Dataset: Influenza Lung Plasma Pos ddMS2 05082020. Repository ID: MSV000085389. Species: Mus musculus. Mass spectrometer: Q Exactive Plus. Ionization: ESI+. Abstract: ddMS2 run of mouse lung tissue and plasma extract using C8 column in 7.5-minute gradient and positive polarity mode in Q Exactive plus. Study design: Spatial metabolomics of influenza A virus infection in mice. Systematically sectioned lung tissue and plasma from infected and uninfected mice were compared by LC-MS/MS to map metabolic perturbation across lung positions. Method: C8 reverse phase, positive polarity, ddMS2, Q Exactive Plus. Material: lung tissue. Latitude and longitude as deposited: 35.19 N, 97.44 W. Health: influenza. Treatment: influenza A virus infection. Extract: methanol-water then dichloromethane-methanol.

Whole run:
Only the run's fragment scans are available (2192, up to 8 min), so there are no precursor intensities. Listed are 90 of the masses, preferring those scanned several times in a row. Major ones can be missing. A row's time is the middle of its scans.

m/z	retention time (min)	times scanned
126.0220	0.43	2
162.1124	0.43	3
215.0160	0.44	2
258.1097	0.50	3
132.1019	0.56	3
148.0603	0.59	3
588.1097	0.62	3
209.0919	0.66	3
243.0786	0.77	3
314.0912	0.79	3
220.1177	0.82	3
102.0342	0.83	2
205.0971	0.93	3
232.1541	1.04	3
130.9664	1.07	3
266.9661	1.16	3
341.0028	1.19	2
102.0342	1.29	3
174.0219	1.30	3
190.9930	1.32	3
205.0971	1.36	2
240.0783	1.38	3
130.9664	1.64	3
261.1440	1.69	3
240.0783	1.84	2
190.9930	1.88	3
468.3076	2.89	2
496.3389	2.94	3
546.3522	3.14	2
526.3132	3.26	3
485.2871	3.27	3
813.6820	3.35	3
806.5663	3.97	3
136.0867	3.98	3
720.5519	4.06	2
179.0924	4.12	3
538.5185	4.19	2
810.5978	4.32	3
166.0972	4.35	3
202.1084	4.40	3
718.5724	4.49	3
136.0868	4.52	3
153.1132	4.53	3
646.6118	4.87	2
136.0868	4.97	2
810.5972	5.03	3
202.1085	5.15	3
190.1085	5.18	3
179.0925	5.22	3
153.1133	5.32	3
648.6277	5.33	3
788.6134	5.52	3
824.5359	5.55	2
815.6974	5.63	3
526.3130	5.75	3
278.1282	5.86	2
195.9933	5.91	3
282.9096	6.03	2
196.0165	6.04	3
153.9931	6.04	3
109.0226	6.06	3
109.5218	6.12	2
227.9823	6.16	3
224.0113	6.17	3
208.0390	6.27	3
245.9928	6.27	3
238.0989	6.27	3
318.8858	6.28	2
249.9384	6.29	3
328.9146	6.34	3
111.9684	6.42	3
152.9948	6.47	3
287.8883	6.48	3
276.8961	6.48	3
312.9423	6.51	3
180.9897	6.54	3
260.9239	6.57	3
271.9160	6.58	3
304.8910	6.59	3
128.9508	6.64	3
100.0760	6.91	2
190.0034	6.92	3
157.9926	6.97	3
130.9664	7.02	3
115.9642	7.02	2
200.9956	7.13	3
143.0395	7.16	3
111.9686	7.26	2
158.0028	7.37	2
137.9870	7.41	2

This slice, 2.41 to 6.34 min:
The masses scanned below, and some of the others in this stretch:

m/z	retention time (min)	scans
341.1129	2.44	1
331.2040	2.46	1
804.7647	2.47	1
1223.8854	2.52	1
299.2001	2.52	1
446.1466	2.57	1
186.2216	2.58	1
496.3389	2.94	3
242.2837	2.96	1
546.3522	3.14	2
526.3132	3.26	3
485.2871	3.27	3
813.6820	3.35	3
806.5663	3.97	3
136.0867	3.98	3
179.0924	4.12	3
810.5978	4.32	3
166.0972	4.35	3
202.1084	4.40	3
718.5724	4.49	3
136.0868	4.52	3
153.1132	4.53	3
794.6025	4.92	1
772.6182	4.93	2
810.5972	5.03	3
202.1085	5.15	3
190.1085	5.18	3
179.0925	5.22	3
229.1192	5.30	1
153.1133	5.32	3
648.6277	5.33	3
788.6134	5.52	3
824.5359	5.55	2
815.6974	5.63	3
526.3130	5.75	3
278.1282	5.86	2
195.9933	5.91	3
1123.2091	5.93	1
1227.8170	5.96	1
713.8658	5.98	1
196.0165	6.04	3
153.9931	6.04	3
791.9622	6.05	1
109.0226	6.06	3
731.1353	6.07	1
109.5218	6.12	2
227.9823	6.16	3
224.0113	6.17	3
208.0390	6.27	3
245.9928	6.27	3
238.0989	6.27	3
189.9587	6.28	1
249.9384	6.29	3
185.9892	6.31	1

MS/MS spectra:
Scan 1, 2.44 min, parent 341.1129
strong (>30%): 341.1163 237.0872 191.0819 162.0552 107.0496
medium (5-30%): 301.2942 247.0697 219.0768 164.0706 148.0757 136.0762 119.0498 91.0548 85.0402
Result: C18H17N2O5+; most likely C18H16N2O5 as [M+H]+. No structure assigned. (p = 0.75).
Ranked candidates for C18H16N2O5 [M+H]+:
- O=C(CN1C(=O)NC(Cc2ccc(O)cc2)C1=O)c1ccc(O)cc1 (in silico) (0.17)
- not listed (0.83)
Fragment ions:
- m/z 85.0402 C3H5N2O+
- m/z 91.0548 C7H7+
- m/z 107.0496 C7H7O+
- m/z 119.0498 C8H7O+
- m/z 136.0762 C8H10NO+
- m/z 148.0757 C9H10NO+
- m/z 162.0552 C9H8NO2+
- m/z 164.0706 C9H10NO2+
- m/z 191.0819 C10H11N2O2+
- m/z 219.0768 C11H11N2O3+
- m/z 237.0872 C11H13N2O4+
- m/z 341.1163 C18H17N2O5+ (precursor)

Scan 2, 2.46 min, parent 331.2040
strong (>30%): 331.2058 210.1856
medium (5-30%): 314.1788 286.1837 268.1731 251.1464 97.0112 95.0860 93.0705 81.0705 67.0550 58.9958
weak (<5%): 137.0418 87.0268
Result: C16H31N2O3S+; most likely C16H30N2O3S as [M+H]+. No structure assigned. (p = 0.83).
Fragment ions:
- m/z 58.9958 C2H3S+
- m/z 67.0550 C5H7+
- m/z 81.0705 C6H9+
- m/z 87.0268 C4H7S+
- m/z 93.0705 C7H9+
- m/z 95.0860 C7H11+
- m/z 97.0112 C5H5S+
- m/z 137.0418 C8H9S+
- m/z 210.1856 C13H24NO+
- m/z 251.1464 C15H23OS+
- m/z 268.1731 C15H26NOS+ (CH5NO2 lost)
- m/z 286.1837 C15H28NO2S+ (CH3NO lost)
- m/z 314.1788 C16H28NO3S+ (NH3 lost)
- m/z 331.2058 C16H31N2O3S+ (precursor)

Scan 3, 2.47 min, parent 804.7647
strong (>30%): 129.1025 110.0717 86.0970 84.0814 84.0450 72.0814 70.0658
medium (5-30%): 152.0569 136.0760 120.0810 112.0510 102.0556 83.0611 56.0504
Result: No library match. No confident formula. Small ions: 120.0810 C8H10N+, 112.0510 C4H6N3O+, 110.0717 C5H8N3+, 102.0556 C4H8NO2+, 86.0970 C5H12N+, 84.0814 C5H10N+, 84.0450 C4H6NO+, 83.0611 C4H7N2+, 72.0814 C4H10N+, 70.0658 C4H8N+, 56.0504 C3H6N+.

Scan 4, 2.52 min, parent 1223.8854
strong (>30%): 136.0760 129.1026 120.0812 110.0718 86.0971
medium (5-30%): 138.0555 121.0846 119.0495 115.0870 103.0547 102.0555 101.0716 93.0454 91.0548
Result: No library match. No confident formula. Small ions: 138.0555 C7H8NO2+, 136.0760 C8H10NO+, 129.1026 C6H13N2O+, 120.0812 C8H10N+, 115.0870 C5H11N2O+, 110.0718 C5H8N3+, 103.0547 C8H7+, 102.0555 C4H8NO2+, 101.0716 C4H9N2O+, 93.0454 C5H5N2+, 91.0548 C7H7+, 86.0971 C5H12N+.

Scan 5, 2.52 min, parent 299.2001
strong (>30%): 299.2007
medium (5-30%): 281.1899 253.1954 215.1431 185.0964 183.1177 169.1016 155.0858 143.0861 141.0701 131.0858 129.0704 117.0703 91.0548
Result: Composition C20H27O2+; not identified further. (p = 1.00).
Fragment ions:
- m/z 91.0548 C7H7+
- m/z 117.0703 C9H9+
- m/z 129.0704 C10H9+
- m/z 131.0858 C10H11+
- m/z 141.0701 C11H9+
- m/z 143.0861 C11H11+
- m/z 155.0858 C12H11+
- m/z 169.1016 C13H13+
- m/z 183.1177 C14H15+
- m/z 185.0964 C13H13O+
- m/z 215.1431 C15H19O+ (C5H8O lost)
- m/z 253.1954 C19H25+ (CH2O2 lost)
- m/z 299.2007 C20H27O2+ (precursor)

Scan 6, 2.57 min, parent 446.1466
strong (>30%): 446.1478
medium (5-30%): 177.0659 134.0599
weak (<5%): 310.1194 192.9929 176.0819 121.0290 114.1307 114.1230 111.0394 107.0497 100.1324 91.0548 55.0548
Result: Likely coelenterazine, Oc1ccc(Cc2nc3c(Cc4ccccc4)nc(-c4ccc(O)cc4)cn3c2O)cc1 (C26H21N3O3, [M+Na]+). This ion alone may not settle the call. (p = 0.76).
Fragment ions:
- m/z 55.0548 C4H7+
- m/z 91.0548 C7H7+ benzyl/tropylium
- m/z 107.0497 C7H7O+ hydroxybenzyl
- m/z 121.0290 C7H5O2+
- m/z 134.0599 C8H8NO+
- m/z 176.0819 C9H10N3O+
- m/z 177.0659 C9H9N2O2+
- m/z 310.1194 C17H16N3O3+
- m/z 446.1478 C26H21N3NaO3+ (precursor)

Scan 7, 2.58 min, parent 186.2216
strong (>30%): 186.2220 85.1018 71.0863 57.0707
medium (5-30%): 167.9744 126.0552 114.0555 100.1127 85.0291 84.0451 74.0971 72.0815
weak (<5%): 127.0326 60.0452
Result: Composition C12H28N+; not identified further. (p = 1.00). Class: Organonitrogen compounds.
Fragment ions:
- m/z 57.0707 C4H9+
- m/z 71.0863 C5H11+
- m/z 72.0815 C4H10N+
- m/z 74.0971 C4H12N+
- m/z 85.1018 C6H13+
- m/z 100.1127 C6H14N+ (C6H14 lost)
- m/z 186.2220 C12H28N+ (precursor)

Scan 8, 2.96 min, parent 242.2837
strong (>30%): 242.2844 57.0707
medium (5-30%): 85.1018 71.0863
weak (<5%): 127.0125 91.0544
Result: Composition C16H36N+; not identified further. (p = 1.00). Class: Organonitrogen compounds.
Fragment ions:
- m/z 57.0707 C4H9+
- m/z 71.0863 C5H11+
- m/z 85.1018 C6H13+
- m/z 242.2844 C16H36N+ (precursor)

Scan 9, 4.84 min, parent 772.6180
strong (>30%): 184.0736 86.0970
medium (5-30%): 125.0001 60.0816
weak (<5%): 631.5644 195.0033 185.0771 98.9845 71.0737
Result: [M+H]+ of PC O-36:2, C44H86NO7P (rule-based lipid annotation). Sum composition; the individual chains are not resolved.
Fragment ions:
- m/z 60.0816 C3H10N+
- m/z 86.0970 C5H12N+
- m/z 125.0001 C2H6O4P+
- m/z 184.0736 C5H15NO4P+

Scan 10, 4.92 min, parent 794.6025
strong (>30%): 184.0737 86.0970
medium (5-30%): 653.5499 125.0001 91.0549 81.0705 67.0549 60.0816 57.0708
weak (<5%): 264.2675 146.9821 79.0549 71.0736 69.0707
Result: Comes out with scan 9, and the two masses fit one molecule, C44H86NO7P, as [M+H]+ there and [M+Na]+ here. So this ion is probably C44H86NNaO7P+.
Fragment ions:
- m/z 57.0708 C4H9+
- m/z 60.0816 C3H10N+
- m/z 67.0549 C5H7+
- m/z 69.0707 C5H9+
- m/z 79.0549 C6H7+
- m/z 81.0705 C6H9+
- m/z 86.0970 C5H12N+
- m/z 91.0549 C7H7+
- m/z 146.9821 C2H5NaO4P+
- m/z 264.2675 C16H35NNa+

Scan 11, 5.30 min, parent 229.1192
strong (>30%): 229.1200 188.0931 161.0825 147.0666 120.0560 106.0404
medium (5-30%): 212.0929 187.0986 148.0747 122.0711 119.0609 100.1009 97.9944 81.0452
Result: Ion formula probably C11H13N6+. (p = 0.66).
Fragment ions:
- m/z 81.0452 C4H5N2+
- m/z 106.0404 C5H4N3+
- m/z 119.0609 C7H7N2+
- m/z 120.0560 C6H6N3+
- m/z 122.0711 C6H8N3+
- m/z 147.0666 C7H7N4+ (C4H6N2 lost)
- m/z 148.0747 C7H8N4+•
- m/z 161.0825 C8H9N4+ (C3H4N2 lost)
- m/z 187.0986 C10H11N4+ (CH2N2 lost)
- m/z 188.0931 C9H10N5+ (C2H3N lost)
- m/z 229.1200 C11H13N6+ (precursor)

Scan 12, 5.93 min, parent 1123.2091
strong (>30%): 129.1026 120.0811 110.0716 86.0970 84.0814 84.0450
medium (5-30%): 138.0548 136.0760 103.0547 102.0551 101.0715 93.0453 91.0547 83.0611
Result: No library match. No confident formula. Small ions: 129.1026 C6H13N2O+, 120.0811 C8H10N+, 110.0716 C5H8N3+, 103.0547 C8H7+, 102.0551 C4H8NO2+, 101.0715 C4H9N2O+, 93.0453 C5H5N2+, 91.0547 C7H7+, 86.0970 C5H12N+, 84.0814 C5H10N+, 84.0450 C4H6NO+, 83.0611 C4H7N2+.

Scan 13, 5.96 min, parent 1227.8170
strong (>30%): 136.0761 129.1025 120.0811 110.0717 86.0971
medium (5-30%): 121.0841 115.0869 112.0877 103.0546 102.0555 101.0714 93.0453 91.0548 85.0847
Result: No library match. No confident formula. Small ions: 136.0761 C8H10NO+, 120.0811 C8H10N+, 115.0869 C5H11N2O+, 112.0877 C5H10N3+, 110.0717 C5H8N3+, 103.0546 C8H7+, 102.0555 C4H8NO2+, 101.0714 C4H9N2O+, 93.0453 C5H5N2+, 91.0548 C7H7+, 86.0971 C5H12N+.

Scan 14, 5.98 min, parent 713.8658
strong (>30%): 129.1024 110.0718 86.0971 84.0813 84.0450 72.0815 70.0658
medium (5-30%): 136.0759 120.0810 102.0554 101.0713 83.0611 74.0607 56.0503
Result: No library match. No confident formula. Small ions: 120.0810 C8H10N+, 110.0718 C5H8N3+, 102.0554 C4H8NO2+, 101.0713 C4H9N2O+, 86.0971 C5H12N+, 84.0813 C5H10N+, 84.0450 C4H6NO+, 83.0611 C4H7N2+, 74.0607 C3H8NO+, 72.0815 C4H10N+, 70.0658 C4H8N+, 56.0503 C3H6N+.

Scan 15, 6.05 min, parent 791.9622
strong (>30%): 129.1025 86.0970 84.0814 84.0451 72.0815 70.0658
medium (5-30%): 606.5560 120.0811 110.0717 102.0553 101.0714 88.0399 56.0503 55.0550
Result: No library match. No confident formula. Small ions: 120.0811 C8H10N+, 110.0717 C5H8N3+, 102.0553 C4H8NO2+, 101.0714 C4H9N2O+, 88.0399 C3H6NO2+, 86.0970 C5H12N+, 84.0814 C5H10N+, 84.0451 C4H6NO+, 72.0815 C4H10N+, 70.0658 C4H8N+, 56.0503 C3H6N+, 55.0550 C4H7+.

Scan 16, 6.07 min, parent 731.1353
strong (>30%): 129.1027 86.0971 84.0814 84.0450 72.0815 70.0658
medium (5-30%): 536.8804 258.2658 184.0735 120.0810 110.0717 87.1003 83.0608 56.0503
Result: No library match. No confident formula. Small ions: 129.1027 C6H13N2O+, 120.0810 C8H10N+, 110.0717 C5H8N3+, 86.0971 C5H12N+, 84.0814 C5H10N+, 84.0450 C4H6NO+, 83.0608 C4H7N2+, 72.0815 C4H10N+, 70.0658 C4H8N+, 56.0503 C3H6N+.

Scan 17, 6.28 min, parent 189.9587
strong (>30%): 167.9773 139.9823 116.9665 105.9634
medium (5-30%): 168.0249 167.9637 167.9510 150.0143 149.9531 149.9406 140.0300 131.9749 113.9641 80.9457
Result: Likely inorganic or metal-containing ion. (p = 0.80)

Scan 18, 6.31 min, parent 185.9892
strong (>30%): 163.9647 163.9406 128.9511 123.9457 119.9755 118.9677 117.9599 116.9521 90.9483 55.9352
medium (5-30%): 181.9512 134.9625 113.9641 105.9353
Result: Likely inorganic or metal-containing ion. (p = 0.80)

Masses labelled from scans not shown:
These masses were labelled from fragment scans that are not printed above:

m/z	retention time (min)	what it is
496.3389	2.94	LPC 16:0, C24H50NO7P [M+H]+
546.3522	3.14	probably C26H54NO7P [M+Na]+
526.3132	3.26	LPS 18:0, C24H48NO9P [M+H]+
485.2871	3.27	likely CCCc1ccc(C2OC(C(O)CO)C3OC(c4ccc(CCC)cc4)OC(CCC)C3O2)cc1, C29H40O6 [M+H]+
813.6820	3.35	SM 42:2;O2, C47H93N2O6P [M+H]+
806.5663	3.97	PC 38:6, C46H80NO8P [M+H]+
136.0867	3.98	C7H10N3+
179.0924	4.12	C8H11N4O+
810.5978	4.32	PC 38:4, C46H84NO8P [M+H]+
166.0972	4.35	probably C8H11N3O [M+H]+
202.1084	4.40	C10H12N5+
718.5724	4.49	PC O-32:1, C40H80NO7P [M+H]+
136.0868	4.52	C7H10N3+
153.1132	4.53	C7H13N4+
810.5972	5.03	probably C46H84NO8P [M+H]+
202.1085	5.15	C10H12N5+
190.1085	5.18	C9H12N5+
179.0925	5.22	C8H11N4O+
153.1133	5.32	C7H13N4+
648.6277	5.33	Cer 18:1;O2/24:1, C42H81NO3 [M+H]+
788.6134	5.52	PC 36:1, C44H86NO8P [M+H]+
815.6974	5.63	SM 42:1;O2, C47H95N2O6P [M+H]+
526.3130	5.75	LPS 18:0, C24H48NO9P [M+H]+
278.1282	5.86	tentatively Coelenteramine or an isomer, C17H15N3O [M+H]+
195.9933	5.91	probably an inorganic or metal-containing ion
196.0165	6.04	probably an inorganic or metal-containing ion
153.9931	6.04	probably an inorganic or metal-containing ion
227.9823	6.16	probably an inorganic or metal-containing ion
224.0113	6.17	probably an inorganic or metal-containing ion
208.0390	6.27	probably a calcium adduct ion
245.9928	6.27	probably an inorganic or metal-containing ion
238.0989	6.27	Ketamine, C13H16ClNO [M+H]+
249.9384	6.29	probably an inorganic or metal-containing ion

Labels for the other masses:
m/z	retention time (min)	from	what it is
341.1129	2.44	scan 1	probably C18H16N2O5 [M+H]+
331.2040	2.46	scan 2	probably C16H30N2O3S [M+H]+
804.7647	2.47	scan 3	not assigned
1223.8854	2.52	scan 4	not assigned
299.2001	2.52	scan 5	C20H27O2+
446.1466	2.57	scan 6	likely coelenterazine, C26H21N3O3 [M+Na]+
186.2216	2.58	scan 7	C12H28N+
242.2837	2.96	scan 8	C16H36N+
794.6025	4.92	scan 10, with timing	probably [M+Na]+ of the molecule that gives 772.6182 (PC O-36:2)
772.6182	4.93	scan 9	PC O-36:2, C44H86NO7P [M+H]+
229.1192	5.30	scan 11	tentatively C11H13N6+
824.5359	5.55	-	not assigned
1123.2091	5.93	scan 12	not assigned
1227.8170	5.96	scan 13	not assigned
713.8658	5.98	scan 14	not assigned
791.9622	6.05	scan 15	not assigned
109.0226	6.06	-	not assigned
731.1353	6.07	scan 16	not assigned
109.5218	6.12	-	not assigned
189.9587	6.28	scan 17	probably an inorganic or metal-containing ion
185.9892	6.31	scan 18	probably an inorganic or metal-containing ion

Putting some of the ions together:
- At 4.93 min, 2 masses probably come from one molecule, PC O-36:2 (C44H86NO7P): 772.6182 [M+H]+ and 794.6025 [M+Na]+.